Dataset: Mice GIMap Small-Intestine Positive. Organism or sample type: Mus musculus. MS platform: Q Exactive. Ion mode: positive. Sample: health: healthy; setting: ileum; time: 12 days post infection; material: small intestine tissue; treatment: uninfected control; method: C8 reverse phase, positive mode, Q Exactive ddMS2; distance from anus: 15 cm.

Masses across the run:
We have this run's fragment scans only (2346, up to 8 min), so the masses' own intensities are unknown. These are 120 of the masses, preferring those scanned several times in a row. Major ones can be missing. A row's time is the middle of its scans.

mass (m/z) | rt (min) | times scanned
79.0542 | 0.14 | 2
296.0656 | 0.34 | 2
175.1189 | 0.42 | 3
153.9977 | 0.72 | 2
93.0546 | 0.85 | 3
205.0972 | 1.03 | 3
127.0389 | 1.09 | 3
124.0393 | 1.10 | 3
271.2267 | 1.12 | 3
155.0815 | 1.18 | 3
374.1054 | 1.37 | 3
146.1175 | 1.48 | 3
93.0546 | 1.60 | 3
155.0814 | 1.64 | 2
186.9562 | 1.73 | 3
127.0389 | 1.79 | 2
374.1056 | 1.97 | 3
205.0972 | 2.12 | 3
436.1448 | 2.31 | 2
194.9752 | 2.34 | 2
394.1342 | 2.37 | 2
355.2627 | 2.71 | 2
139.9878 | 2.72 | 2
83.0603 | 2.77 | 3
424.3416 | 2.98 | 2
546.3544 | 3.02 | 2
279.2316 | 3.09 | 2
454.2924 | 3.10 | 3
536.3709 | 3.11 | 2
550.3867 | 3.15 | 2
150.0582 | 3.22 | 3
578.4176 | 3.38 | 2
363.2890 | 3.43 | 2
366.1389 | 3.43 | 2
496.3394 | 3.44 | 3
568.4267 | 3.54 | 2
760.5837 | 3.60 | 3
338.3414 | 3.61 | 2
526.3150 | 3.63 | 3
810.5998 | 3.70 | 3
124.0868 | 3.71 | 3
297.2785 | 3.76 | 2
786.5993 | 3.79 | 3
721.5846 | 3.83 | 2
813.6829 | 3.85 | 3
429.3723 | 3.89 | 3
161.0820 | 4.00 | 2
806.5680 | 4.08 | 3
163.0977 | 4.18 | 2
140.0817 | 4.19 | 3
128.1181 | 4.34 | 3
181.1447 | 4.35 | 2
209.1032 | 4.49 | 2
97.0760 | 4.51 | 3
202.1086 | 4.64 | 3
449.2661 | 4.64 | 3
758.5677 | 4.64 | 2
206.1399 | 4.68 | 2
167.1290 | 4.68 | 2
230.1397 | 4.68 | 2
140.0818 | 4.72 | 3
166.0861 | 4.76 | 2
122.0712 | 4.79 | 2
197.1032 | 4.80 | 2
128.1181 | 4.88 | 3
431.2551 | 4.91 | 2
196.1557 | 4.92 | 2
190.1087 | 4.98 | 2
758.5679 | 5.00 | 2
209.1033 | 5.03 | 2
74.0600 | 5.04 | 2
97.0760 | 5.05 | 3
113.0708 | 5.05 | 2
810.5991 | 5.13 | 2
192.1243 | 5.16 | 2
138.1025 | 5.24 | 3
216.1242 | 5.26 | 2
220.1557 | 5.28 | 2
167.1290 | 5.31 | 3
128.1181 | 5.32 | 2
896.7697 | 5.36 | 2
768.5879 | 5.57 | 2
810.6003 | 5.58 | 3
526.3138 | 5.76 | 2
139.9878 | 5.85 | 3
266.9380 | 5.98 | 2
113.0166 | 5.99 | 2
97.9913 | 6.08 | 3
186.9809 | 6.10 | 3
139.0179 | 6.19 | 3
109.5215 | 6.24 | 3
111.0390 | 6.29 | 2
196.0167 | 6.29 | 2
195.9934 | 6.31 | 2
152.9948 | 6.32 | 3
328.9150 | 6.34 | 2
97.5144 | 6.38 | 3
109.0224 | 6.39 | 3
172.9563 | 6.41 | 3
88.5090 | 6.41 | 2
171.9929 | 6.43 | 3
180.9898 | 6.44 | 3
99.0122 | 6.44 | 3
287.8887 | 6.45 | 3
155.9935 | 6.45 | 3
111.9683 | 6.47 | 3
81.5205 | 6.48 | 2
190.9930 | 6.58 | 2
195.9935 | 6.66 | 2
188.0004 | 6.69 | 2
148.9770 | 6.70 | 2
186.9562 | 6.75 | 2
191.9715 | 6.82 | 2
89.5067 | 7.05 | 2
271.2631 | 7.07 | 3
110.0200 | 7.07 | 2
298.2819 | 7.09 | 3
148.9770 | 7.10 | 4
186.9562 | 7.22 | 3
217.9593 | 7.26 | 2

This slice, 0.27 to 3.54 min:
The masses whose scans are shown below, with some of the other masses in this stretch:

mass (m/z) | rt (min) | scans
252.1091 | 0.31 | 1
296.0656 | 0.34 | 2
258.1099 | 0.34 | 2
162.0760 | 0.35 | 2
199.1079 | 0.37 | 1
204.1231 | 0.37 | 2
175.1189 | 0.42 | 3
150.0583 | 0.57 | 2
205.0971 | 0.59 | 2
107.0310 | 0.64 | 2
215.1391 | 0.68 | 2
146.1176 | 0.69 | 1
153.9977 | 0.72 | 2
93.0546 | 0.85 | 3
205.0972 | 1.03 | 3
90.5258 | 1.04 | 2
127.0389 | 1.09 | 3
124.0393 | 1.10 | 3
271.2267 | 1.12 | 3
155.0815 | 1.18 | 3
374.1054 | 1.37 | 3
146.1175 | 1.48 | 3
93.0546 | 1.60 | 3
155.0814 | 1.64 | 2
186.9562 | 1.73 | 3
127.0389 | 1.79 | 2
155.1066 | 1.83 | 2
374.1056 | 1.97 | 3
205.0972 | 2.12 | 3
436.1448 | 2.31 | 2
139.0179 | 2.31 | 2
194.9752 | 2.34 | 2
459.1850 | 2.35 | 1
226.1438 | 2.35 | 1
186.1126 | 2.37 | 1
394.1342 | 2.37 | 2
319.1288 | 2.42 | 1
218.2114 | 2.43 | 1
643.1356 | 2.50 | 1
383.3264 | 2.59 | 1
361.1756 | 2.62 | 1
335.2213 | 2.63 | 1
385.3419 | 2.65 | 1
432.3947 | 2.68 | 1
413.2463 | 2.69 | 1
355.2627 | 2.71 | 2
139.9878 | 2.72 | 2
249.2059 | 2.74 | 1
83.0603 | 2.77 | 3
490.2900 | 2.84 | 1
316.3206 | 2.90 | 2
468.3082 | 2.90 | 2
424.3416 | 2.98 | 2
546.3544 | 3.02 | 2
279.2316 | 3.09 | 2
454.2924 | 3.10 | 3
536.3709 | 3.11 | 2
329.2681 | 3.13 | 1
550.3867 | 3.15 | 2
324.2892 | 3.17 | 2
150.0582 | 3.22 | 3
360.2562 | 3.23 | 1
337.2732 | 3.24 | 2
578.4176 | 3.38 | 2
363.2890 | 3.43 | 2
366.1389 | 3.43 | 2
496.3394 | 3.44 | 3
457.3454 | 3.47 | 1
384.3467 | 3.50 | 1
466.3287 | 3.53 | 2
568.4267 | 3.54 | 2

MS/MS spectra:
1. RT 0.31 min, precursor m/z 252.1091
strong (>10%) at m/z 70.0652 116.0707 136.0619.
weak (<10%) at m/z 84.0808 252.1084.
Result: [M+H]+ of C10H13N5O3; a weak lead is Deoxyadenosine, Nc1ncnc2c1ncn2C1CC(O)C(CO)O1 or something close to it. Likely class: Purine nucleosides.
Chance of each structure for C10H13N5O3 [M+H]+: Deoxyadenosine, Nc1ncnc2c1ncn2C1CC(O)C(CO)O1, p=39% | 5'-deoxyadenosine, CC1OC(n2cnc3c(N)ncnc32)C(O)C1O, p=3% | other, p=58%
Peak formulas, by exact mass: 70.0652 C4H8N+ | 84.0808 C5H10N+ | 116.0707 C5H10NO2+ | 136.0619 C5H6N5+ | 252.1084 precursor

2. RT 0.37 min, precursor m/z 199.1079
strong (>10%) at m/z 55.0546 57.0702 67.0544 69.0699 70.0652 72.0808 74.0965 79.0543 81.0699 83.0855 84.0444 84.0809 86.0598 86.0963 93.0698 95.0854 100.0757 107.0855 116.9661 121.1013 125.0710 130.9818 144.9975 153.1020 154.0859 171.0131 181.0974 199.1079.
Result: Best ion formula, uncertain: C9H15N2O3+.
Peak formulas, by exact mass: 55.0546 C4H7+ | 57.0702 C4H9+ | 67.0544 C5H7+ | 69.0699 C5H9+ | 70.0652 C4H8N+ | 72.0808 C4H10N+ | 74.0965 C4H12N+ | 79.0543 C6H7+ | 81.0699 C6H9+ | 83.0855 C6H11+ | 84.0444 C4H6NO+ | 84.0809 C5H10N+ | 86.0598 C4H8NO+ | 86.0963 C5H12N+ | 93.0698 C7H9+ | 95.0854 C7H11+ | 100.0757 C5H10NO+ | 107.0855 C8H11+ | 125.0710 C6H9N2O+ | 153.1020 C8H13N2O+ | 154.0859 C8H12NO2+ | 181.0974 C9H13N2O2+ | 199.1079 precursor

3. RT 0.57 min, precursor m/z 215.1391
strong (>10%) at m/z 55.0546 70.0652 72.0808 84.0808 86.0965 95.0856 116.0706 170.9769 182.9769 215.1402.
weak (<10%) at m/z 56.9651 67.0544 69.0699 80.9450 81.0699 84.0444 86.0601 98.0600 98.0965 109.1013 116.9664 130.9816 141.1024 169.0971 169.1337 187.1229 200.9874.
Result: Level 3: C10H18N2O3 | [M+H]+ | Valylproline or isomer | CC(C)C(N)C(=O)N1CCCC1C(=O)O The spectrum does not separate it from H-Pro-Val-OH (CC(C)C(NC(=O)C1CCCN1)C(=O)O). (Organic acids and derivatives > Carboxylic acids and derivatives).
Peak formulas, by exact mass: 55.0546 C4H7+ | 70.0652 C4H8N+ | 72.0808 C4H10N+ | 84.0444 C4H6NO+ | 84.0808 C5H10N+ | 86.0965 C5H12N+ | 116.0706 C5H10NO2+ | 215.1402 precursor

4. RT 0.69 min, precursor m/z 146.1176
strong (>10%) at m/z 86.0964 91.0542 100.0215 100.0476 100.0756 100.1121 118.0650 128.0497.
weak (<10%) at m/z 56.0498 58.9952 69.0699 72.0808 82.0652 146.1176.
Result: The ion is C7H16NO2+.

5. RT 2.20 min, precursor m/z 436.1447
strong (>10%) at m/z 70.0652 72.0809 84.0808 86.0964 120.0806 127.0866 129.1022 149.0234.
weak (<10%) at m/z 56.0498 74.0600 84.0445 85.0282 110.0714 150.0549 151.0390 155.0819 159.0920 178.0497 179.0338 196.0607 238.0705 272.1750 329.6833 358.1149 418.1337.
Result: Ion C17H26NO12+, likely [M+H]+ of C17H25NO12; structure open. A better scan would help confirm this.
Chance of each structure for C17H25NO12 [M+H]+: CC(=O)NC1C(O)CC(O)(C(=O)O)OC1C(OC(C)=O)C(COC(C)=O)OC(C)=O, p=42% | CC(=O)NC1C(OC(C)=O)CC(O)(C(=O)O)OC1C(OC(C)=O)C(O)COC(C)=O, p=20% | CC(=O)NC1C(OC(C)=O)CC(O)(C(=O)O)OC1C(O)C(COC(C)=O)OC(C)=O, p=5% | other, p=33%
Peak formulas, by exact mass: 56.0498 C3H6N+ | 70.0652 C4H8N+ | 72.0809 C4H10N+ | 74.0600 C3H8NO+ | 84.0445 C4H6NO+ | 84.0808 C5H10N+ | 85.0282 C4H5O2+ | 86.0964 C5H12N+ | 120.0806 C8H10N+ | 149.0234 C8H5O3+ | 150.0549 C8H8NO2+ | 151.0390 C8H7O3+ | 178.0497 C9H8NO3+ | 179.0338 C9H7O4+ | 196.0607 C9H10NO4+ | 238.0705 C11H12NO5+ | 418.1337 C17H24NO11+

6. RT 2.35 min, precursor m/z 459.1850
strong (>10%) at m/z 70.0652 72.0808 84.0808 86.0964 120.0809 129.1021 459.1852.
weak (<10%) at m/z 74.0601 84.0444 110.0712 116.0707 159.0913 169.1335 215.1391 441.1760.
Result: Low-mass fragments fit 169.1335 C9H17N2O+, 159.0913 C10H11N2+, 129.1021 C6H13N2O+, 120.0809 C8H10N+, 116.0707 C5H10NO2+, 110.0712 C5H8N3+, 86.0964 C5H12N+, 84.0808 C5H10N+, 84.0444 C4H6NO+, 74.0601 C3H8NO+, 72.0808 C4H10N+, 70.0652 C4H8N+. Possible markers: 120.0809 (phenylalanine immonium), 86.0964 (leucine or isoleucine immonium), 84.0808 (lysine or pipecolate immonium). No formula scored well. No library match.

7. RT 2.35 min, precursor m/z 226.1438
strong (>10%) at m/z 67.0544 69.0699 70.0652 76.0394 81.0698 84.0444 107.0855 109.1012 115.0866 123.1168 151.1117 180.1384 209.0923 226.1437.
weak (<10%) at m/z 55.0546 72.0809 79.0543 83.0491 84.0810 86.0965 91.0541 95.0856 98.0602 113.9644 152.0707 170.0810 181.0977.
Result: The ion is C12H20NO3+.
Peak formulas, by exact mass: 55.0546 C4H7+ | 67.0544 C5H7+ | 69.0699 C5H9+ | 70.0652 C4H8N+ | 72.0809 C4H10N+ | 76.0394 C2H6NO2+ | 79.0543 C6H7+ | 81.0698 C6H9+ | 83.0491 C5H7O+ | 84.0444 C4H6NO+ | 84.0810 C5H10N+ | 86.0965 C5H12N+ | 91.0541 C7H7+ | 95.0856 C7H11+ | 98.0602 C5H8NO+ | 107.0855 C8H11+ | 109.1012 C8H13+ | 123.1168 C9H15+ | 151.1117 C10H15O+ | 152.0707 C8H10NO2+ | 170.0810 C8H12NO3+ | 180.1384 C11H18NO+ | 226.1437 precursor

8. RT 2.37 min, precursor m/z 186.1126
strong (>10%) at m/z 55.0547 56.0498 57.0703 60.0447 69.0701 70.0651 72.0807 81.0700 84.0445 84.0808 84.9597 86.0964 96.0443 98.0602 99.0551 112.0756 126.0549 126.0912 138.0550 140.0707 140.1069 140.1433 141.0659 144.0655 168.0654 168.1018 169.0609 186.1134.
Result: The ion is C9H16NO3+.
Peak formulas, by exact mass: 55.0547 C4H7+ | 56.0498 C3H6N+ | 57.0703 C4H9+ | 60.0447 C2H6NO+ | 69.0701 C5H9+ | 70.0651 C4H8N+ | 72.0807 C4H10N+ | 81.0700 C6H9+ | 84.0445 C4H6NO+ | 84.0808 C5H10N+ | 86.0964 C5H12N+ | 96.0443 C5H6NO+ | 98.0602 C5H8NO+ | 112.0756 C6H10NO+ | 126.0549 C6H8NO2+ | 126.0912 C7H12NO+ | 138.0550 C7H8NO2+ | 140.0707 C7H10NO2+ | 140.1069 C8H14NO+ | 144.0655 C6H10NO3+ | 168.1018 C9H14NO2+ | 186.1134 precursor

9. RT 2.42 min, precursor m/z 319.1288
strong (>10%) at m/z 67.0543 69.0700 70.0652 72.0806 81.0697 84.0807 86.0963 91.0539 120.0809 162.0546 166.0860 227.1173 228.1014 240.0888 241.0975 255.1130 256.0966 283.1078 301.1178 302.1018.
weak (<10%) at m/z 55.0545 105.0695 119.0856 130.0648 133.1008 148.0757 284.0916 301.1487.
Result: The ion is C16H19N2O5+.
Chance of each structure for C16H18N2O5 [M+H]+: C=CC1=C(C)C(=O)NC1(O)C=C1NC(=O)C(CCC(=O)O)=C1C, p=18% | C=CC1=C(C)C(O)(C=C2NC(=O)C(CCC(=O)O)=C2C)NC1=O, p=7% | C=CC1=C(C)C(=O)NC1=CC1(O)NC(=O)C(CCC(=O)O)=C1C, p=6% | C=CC1=C(C)C(=CC2(O)NC(=O)C(CCC(=O)O)=C2C)NC1=O, p=4% | other, p=65%
Peak formulas, by exact mass: 55.0545 C4H7+ | 67.0543 C5H7+ | 69.0700 C5H9+ | 70.0652 C4H8N+ | 72.0806 C4H10N+ | 81.0697 C6H9+ | 84.0807 C5H10N+ | 86.0963 C5H12N+ | 91.0539 C7H7+ | 105.0695 C8H9+ | 119.0856 C9H11+ | 120.0809 C8H10N+ | 130.0648 C9H8N+ | 133.1008 C10H13+ | 148.0757 C9H10NO+ | 162.0546 C9H8NO2+ | 166.0860 C9H12NO2+ | 227.1173 C14H15N2O+ | 228.1014 C14H14NO2+ | 240.0888 C14H12N2O2+• | 241.0975 C14H13N2O2+ | 255.1130 C15H15N2O2+ | 256.0966 C15H14NO3+ | 283.1078 C16H15N2O3+ | 284.0916 C16H14NO4+ | 301.1178 C16H17N2O4+ | 302.1018 C16H16NO5+

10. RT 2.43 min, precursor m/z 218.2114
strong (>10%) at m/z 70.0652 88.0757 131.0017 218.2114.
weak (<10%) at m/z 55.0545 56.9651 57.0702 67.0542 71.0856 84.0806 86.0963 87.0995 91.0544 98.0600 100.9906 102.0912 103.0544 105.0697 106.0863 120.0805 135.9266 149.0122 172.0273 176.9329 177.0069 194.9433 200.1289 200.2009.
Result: The ion is C12H28NO2+.
Peak formulas, by exact mass: 55.0545 C4H7+ | 57.0702 C4H9+ | 67.0542 C5H7+ | 71.0856 C5H11+ | 200.2009 C12H26NO+ | 218.2114 precursor

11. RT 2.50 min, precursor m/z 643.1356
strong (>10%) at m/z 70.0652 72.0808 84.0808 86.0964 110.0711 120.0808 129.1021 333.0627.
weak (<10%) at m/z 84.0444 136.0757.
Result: Best ion formula, uncertain: C24H28N8NaO8S2+. This ion alone may not settle the call.
Peak formulas, by exact mass: 70.0652 C4H8N+ | 72.0808 C4H10N+ | 84.0444 C4H6NO+ | 84.0808 C5H10N+ | 86.0964 C5H12N+ | 110.0711 C5H8N3+ | 120.0808 C8H10N+ | 129.1021 C6H13N2O+ | 136.0757 C8H10NO+

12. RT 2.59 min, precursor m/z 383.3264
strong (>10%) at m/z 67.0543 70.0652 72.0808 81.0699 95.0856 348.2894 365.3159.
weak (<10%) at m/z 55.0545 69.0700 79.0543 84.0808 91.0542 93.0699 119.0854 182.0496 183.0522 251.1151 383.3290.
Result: Ion C22H43N2O3+, likely [M+H]+ of C22H42N2O3; structure open.
Peak formulas, by exact mass: 55.0545 C4H7+ | 67.0543 C5H7+ | 69.0700 C5H9+ | 70.0652 C4H8N+ | 72.0808 C4H10N+ | 79.0543 C6H7+ | 81.0699 C6H9+ | 84.0808 C5H10N+ | 91.0542 C7H7+ | 93.0699 C7H9+ | 95.0856 C7H11+ | 119.0854 C9H11+ | 348.2894 C22H38NO2+ | 365.3159 C22H41N2O2+ | 383.3290 precursor

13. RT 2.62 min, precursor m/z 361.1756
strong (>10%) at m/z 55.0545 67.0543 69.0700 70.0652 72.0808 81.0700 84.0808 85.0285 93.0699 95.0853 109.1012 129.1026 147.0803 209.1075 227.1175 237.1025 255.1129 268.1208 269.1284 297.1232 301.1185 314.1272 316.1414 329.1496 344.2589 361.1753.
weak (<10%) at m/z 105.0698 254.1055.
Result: Best ion formula, uncertain: C19H25N2O5+.
Chance of each structure for C19H24N2O5 [M+H]+: CCOC(=O)C(=NO)C1=NC2(CCCC2)Cc2cc(OC)c(OC)cc21, p=8% | COC(=O)CC(=O)C1CCC(c2ncc(C3(C(=O)OC)CC3)cn2)CC1, p=5% | COC(=O)C=C(Nc1cc(C(C)=O)ccc1N1CCCCC1)C(=O)OC, p=5% | other, p=82%
Peak formulas, by exact mass: 55.0545 C4H7+ | 67.0543 C5H7+ | 69.0700 C5H9+ | 70.0652 C4H8N+ | 72.0808 C4H10N+ | 81.0700 C6H9+ | 84.0808 C5H10N+ | 85.0285 C4H5O2+ | 93.0699 C7H9+ | 95.0853 C7H11+ | 105.0698 C8H9+ | 109.1012 C8H13+ | 129.1026 C6H13N2O+ | 147.0803 C10H11O+ | 209.1075 C14H13N2+ | 227.1175 C14H15N2O+ | 255.1129 C15H15N2O2+ | 268.1208 C16H16N2O2+• | 269.1284 C16H17N2O2+ | 297.1232 C17H17N2O3+ | 301.1185 C16H17N2O4+ | 316.1414 C17H20N2O4+• | 329.1496 C18H21N2O4+ | 361.1753 precursor

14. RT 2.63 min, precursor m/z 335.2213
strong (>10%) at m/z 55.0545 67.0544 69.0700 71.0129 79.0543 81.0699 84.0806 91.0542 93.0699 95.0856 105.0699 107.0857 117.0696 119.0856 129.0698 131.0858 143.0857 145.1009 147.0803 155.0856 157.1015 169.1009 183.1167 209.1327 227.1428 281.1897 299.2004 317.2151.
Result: Neutral formula C20H32O5 ([M+H-H2O]+); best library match Prostaglandin E2, SMILES CCCCCC(O)C=CC1C(O)CC(=O)C1CC=CCCCC(=O)O. (Lipids and lipid-like molecules / Fatty Acyls).
Peak formulas, by exact mass: 55.0545 C4H7+ | 67.0544 C5H7+ | 69.0700 C5H9+ | 71.0129 C3H3O2+ | 79.0543 C6H7+ | 81.0699 C6H9+ | 91.0542 C7H7+ | 93.0699 C7H9+ | 95.0856 C7H11+ | 105.0699 C8H9+ | 107.0857 C8H11+ | 117.0696 C9H9+ | 119.0856 C9H11+ | 129.0698 C10H9+ | 131.0858 C10H11+ | 143.0857 C11H11+ | 145.1009 C11H13+ | 147.0803 C10H11O+ | 155.0856 C12H11+ | 157.1015 C12H13+ | 169.1009 C13H13+ | 183.1167 C14H15+ | 281.1897 C20H25O+ | 299.2004 C20H27O2+

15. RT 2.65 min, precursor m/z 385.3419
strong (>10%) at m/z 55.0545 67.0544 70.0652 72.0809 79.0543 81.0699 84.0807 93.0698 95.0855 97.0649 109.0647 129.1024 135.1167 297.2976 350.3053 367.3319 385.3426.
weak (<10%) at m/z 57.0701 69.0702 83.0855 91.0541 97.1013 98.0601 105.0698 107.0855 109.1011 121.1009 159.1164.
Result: Ion C22H45N2O3+, likely [M+H]+ of C22H44N2O3; structure open. Likely class: Fatty Acyls.
Peak formulas, by exact mass: 55.0545 C4H7+ | 57.0701 C4H9+ | 67.0544 C5H7+ | 69.0702 C5H9+ | 70.0652 C4H8N+ | 72.0809 C4H10N+ | 79.0543 C6H7+ | 81.0699 C6H9+ | 83.0855 C6H11+ | 84.0807 C5H10N+ | 91.0541 C7H7+ | 93.0698 C7H9+ | 95.0855 C7H11+ | 97.0649 C6H9O+ | 97.1013 C7H13+ | 98.0601 C5H8NO+ | 105.0698 C8H9+ | 107.0855 C8H11+ | 109.0647 C7H9O+ | 109.1011 C8H13+ | 121.1009 C9H13+ | 129.1024 C6H13N2O+ | 135.1167 C10H15+ | 159.1164 C12H15+ | 350.3053 C22H40NO2+ | 367.3319 C22H43N2O2+ | 385.3426 precursor

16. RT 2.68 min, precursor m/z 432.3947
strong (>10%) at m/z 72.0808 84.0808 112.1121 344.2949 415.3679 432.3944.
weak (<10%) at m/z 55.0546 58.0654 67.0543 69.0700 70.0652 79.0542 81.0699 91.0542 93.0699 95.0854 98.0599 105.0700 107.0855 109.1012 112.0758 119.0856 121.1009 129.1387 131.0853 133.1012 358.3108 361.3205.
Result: Ion C27H50N3O+, likely [M+H]+ of C27H49N3O; structure open. Likely class: Carboxylic acids and derivatives.
Peak formulas, by exact mass: 55.0546 C4H7+ | 58.0654 C3H8N+ | 67.0543 C5H7+ | 69.0700 C5H9+ | 70.0652 C4H8N+ | 72.0808 C4H10N+ | 79.0542 C6H7+ | 81.0699 C6H9+ | 84.0808 C5H10N+ | 91.0542 C7H7+ | 93.0699 C7H9+ | 95.0854 C7H11+ | 98.0599 C5H8NO+ | 105.0700 C8H9+ | 107.0855 C8H11+ | 109.1012 C8H13+ | 112.0758 C6H10NO+ | 112.1121 C7H14N+ | 119.0856 C9H11+ | 121.1009 C9H13+ | 129.1387 C7H17N2+ | 131.0853 C10H11+ | 133.1012 C10H13+ | 344.2949 C23H38NO+ | 358.3108 C24H40NO+ | 361.3205 C23H41N2O+ | 415.3679 C27H47N2O+ | 432.3944 precursor

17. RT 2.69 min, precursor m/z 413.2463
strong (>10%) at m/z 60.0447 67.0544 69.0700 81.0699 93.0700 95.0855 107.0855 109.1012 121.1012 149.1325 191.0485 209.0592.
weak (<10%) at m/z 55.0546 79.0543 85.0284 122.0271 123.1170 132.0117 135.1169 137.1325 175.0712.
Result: Ion C21H37N2O4S+, likely [M+H]+ of C21H36N2O4S; structure open.
Chance of each structure for C21H36N2O4S [M+H]+: CC(C)=CCCC(C)=CCCC(C)=CCSCC(NC(=O)C(N)CO)C(=O)O (in silico), p=21% | other, p=79%
Peak formulas, by exact mass: 55.0546 C4H7+ | 60.0447 C2H6NO+ | 67.0544 C5H7+ | 69.0700 C5H9+ | 79.0543 C6H7+ | 81.0699 C6H9+ | 85.0284 C4H5O2+ | 93.0700 C7H9+ | 95.0855 C7H11+ | 107.0855 C8H11+ | 109.1012 C8H13+ | 121.1012 C9H13+ | 122.0271 C3H8NO2S+ | 123.1170 C9H15+ | 132.0117 C4H6NO2S+ | 135.1169 C10H15+ | 137.1325 C10H17+ | 149.1325 C11H17+ | 175.0712 C6H11N2O4+

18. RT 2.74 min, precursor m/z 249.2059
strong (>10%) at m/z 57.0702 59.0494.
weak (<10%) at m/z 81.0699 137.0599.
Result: Ion C13H29O4+, likely [M+H]+ of C13H28O4; structure open. Likely class: Organooxygen compounds.
Chance of each structure for C13H28O4 [M+H]+: 2-[2-(2-butoxypropoxy)propoxy]propan-1-ol, CCCCOC(C)COC(C)COC(C)CO, p=6% | 3-[3-(3-butoxypropoxy)propoxy]propan-1-ol, CCCCOCCCOCCCOCCCO, p=6% | other, p=88%
Peak formulas, by exact mass: 57.0702 C4H9+ | 59.0494 C3H7O+ | 81.0699 C6H9+

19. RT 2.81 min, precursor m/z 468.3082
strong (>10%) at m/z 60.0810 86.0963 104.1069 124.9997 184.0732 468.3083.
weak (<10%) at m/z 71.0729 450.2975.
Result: Lipid: LPC 14:0 (C22H46NO7P, [M+H]+).
Peak formulas, by exact mass: 60.0810 C3H10N+ | 86.0963 C5H12N+ | 104.1069 C5H14NO+ | 124.9997 C2H6O4P+ | 184.0732 C5H15NO4P+ | 450.2975 C22H45NO6P+ | 468.3083 precursor

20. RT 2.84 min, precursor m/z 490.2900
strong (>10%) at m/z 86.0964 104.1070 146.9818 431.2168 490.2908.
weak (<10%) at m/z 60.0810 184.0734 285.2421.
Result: Appears at about the same time as scan 19, and together they fit one molecule, C22H46NO7P, as [M+H]+ there and [M+Na]+ here. Lipid LPC 14:0 (C22H46NO7P, [M+Na]+), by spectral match. Belongs to lysophosphatidylcholine.
Peak formulas, by exact mass: 86.0964 C5H12N+ | 104.1070 C5H14NO+ | 146.9818 C2H5NaO4P+ | 285.2421 C17H33O3+ | 431.2168 C19H37NaO7P+ | 490.2908 precursor

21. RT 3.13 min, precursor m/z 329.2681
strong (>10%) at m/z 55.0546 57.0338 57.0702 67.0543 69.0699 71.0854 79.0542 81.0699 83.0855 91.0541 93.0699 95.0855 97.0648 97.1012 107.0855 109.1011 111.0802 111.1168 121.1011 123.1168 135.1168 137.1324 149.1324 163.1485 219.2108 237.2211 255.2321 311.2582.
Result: Ion C19H37O4+, likely [M+H]+ of C19H36O4; structure open. Likely class: Glycerolipids.
Peak formulas, by exact mass: 55.0546 C4H7+ | 57.0338 C3H5O+ | 57.0702 C4H9+ | 67.0543 C5H7+ | 69.0699 C5H9+ | 71.0854 C5H11+ | 79.0542 C6H7+ | 81.0699 C6H9+ | 83.0855 C6H11+ | 91.0541 C7H7+ | 93.0699 C7H9+ | 95.0855 C7H11+ | 97.0648 C6H9O+ | 97.1012 C7H13+ | 107.0855 C8H11+ | 109.1011 C8H13+ | 111.0802 C7H11O+ | 111.1168 C8H15+ | 121.1011 C9H13+ | 123.1168 C9H15+ | 135.1168 C10H15+ | 137.1324 C10H17+ | 149.1324 C11H17+ | 163.1485 C12H19+ | 219.2108 C16H27+ | 237.2211 C16H29O+ | 255.2321 C16H31O2+ | 311.2582 C19H35O3+

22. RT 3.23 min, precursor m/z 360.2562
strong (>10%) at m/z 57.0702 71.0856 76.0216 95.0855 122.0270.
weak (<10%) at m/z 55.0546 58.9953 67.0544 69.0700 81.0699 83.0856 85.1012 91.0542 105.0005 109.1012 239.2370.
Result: [M+H]+ of C19H37NO3S; a weak lead is N-palmitoyl-cysteine, CCCCCCCCCCCCCCCC(=O)NC(CS)C(=O)O or something close to it. Likely class: Carboxylic acids and derivatives.
Peak formulas, by exact mass: 55.0546 C4H7+ | 57.0702 C4H9+ | 58.9953 C2H3S+ | 67.0544 C5H7+ | 69.0700 C5H9+ | 71.0856 C5H11+ | 76.0216 C2H6NS+ | 81.0699 C6H9+ | 83.0856 C6H11+ | 85.1012 C6H13+ | 91.0542 C7H7+ | 95.0855 C7H11+ | 105.0005 C3H5O2S+ | 109.1012 C8H13+ | 122.0270 C3H8NO2S+ | 239.2370 C16H31O+

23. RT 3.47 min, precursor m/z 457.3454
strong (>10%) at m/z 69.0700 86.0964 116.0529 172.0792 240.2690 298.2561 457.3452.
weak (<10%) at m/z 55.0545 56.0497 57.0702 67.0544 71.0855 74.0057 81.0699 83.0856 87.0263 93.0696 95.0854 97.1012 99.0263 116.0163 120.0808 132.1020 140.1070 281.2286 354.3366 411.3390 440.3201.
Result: Ion C25H49N2O3S+, likely [M+H]+ of C25H48N2O3S; structure open. Likely class: Carboxylic acids and derivatives.
Peak formulas, by exact mass: 55.0545 C4H7+ | 56.0497 C3H6N+ | 57.0702 C4H9+ | 67.0544 C5H7+ | 69.0700 C5H9+ | 71.0855 C5H11+ | 74.0057 C2H4NS+ | 81.0699 C6H9+ | 83.0856 C6H11+ | 86.0964 C5H12N+ | 87.0263 C4H7S+ | 93.0696 C7H9+ | 95.0854 C7H11+ | 97.1012 C7H13+ | 99.0263 C5H7S+ | 116.0163 C4H6NOS+ | 116.0529 C5H10NS+ | 120.0808 C8H10N+ | 132.1020 C6H14NO2+ | 140.1070 C8H14NO+ | 172.0792 C8H14NOS+ | 240.2690 C16H34N+ | 298.2561 C18H36NS+ | 354.3366 C22H44NO2+ | 411.3390 C24H47N2OS+ | 440.3201 C25H46NO3S+ | 457.3452 precursor

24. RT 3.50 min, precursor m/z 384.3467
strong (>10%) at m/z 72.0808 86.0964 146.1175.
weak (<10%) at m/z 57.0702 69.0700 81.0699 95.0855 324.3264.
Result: Ion C23H46NO3+, likely [M+H]+ of C23H45NO3; structure open. Likely class: Carboxylic acids and derivatives.
Peak formulas, by exact mass: 57.0702 C4H9+ | 69.0700 C5H9+ | 72.0808 C4H10N+ | 81.0699 C6H9+ | 86.0964 C5H12N+ | 95.0855 C7H11+ | 146.1175 C7H16NO2+ | 324.3264 C21H42NO+

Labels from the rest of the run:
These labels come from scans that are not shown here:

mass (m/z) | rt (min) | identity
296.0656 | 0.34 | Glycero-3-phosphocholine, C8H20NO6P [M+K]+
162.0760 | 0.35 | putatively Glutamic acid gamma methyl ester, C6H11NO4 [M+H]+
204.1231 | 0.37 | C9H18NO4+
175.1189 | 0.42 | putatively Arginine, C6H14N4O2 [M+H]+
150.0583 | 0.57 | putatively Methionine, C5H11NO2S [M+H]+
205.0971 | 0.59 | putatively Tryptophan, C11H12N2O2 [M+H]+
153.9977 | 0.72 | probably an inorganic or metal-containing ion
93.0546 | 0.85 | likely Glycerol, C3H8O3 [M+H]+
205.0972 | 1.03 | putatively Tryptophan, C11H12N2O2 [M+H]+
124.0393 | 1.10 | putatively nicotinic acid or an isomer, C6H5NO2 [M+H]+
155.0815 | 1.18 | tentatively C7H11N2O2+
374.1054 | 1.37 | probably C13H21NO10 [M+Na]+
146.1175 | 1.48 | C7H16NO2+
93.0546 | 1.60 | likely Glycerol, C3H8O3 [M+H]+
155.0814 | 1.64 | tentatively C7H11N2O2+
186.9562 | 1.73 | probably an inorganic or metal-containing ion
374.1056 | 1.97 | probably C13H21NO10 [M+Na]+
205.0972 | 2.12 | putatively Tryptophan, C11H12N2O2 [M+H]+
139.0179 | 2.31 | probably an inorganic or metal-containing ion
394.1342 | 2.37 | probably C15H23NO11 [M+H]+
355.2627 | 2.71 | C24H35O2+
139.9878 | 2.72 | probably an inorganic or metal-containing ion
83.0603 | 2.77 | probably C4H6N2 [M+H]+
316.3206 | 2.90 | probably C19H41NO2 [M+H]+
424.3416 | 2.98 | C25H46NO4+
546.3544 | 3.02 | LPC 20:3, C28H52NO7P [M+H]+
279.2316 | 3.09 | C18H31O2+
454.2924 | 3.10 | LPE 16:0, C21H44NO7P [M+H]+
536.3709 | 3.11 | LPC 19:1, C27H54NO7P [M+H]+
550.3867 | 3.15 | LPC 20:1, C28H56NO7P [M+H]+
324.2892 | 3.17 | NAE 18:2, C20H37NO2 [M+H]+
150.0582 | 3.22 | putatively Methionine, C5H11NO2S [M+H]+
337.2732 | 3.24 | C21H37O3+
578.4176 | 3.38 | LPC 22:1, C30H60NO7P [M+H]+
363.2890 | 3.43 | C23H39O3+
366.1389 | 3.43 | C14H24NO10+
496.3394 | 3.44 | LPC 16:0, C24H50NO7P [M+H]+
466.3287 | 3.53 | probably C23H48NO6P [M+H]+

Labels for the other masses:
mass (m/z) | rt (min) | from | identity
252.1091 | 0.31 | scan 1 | tentatively Deoxyadenosine or an isomer, C10H13N5O3 [M+H]+
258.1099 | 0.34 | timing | probably [M+H]+ of the molecule that gives 296.0656 (Glycero-3-phosphocholine)
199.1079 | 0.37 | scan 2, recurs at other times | tentatively C9H15N2O3+ (perhaps background, or a peak's tail)
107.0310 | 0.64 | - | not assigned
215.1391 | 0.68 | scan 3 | tentatively Valylproline or an isomer, C10H18N2O3 [M+H]+
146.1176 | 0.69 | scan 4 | probably C7H16NO2+
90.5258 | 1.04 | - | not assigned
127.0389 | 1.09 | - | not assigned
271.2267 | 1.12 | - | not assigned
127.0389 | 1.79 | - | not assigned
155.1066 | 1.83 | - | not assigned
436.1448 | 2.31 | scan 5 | probably C17H25NO12 [M+H]+
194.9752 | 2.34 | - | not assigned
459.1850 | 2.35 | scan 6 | not assigned
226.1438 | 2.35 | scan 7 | C12H20NO3+
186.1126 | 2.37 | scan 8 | C9H16NO3+
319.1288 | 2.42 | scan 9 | C16H19N2O5+
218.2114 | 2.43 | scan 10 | C12H28NO2+
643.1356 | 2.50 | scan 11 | tentatively C24H28N8NaO8S2+
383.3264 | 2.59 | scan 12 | probably C22H42N2O3 [M+H]+
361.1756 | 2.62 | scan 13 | tentatively C19H25N2O5+
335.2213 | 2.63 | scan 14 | putatively Prostaglandin E2, C20H32O5 [M+H-H2O]+
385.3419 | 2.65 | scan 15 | probably C22H44N2O3 [M+H]+
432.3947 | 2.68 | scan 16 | probably C27H49N3O [M+H]+
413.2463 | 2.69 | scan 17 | probably C21H36N2O4S [M+H]+
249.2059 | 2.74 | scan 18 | probably C13H28O4 [M+H]+
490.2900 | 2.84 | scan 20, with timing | probably [M+Na]+ of the molecule that gives 468.3082 (LPC 14:0)
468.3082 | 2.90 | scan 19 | LPC 14:0, C22H46NO7P [M+H]+
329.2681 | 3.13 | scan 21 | probably C19H36O4 [M+H]+
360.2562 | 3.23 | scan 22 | tentatively N-palmitoyl-cysteine or an isomer, C19H37NO3S [M+H]+
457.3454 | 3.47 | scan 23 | probably C25H48N2O3S [M+H]+
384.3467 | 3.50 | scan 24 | probably C23H45NO3 [M+H]+
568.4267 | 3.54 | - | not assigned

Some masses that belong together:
- At 0.34 min, 2 masses probably come from one molecule, Glycero-3-phosphocholine (C8H20NO6P): 296.0656 [M+K]+ and 258.1099 [M+H]+.
- At 2.90 min, 2 masses probably come from one molecule, LPC 14:0 (C22H46NO7P): 468.3082 [M+H]+ and 490.2900 [M+Na]+.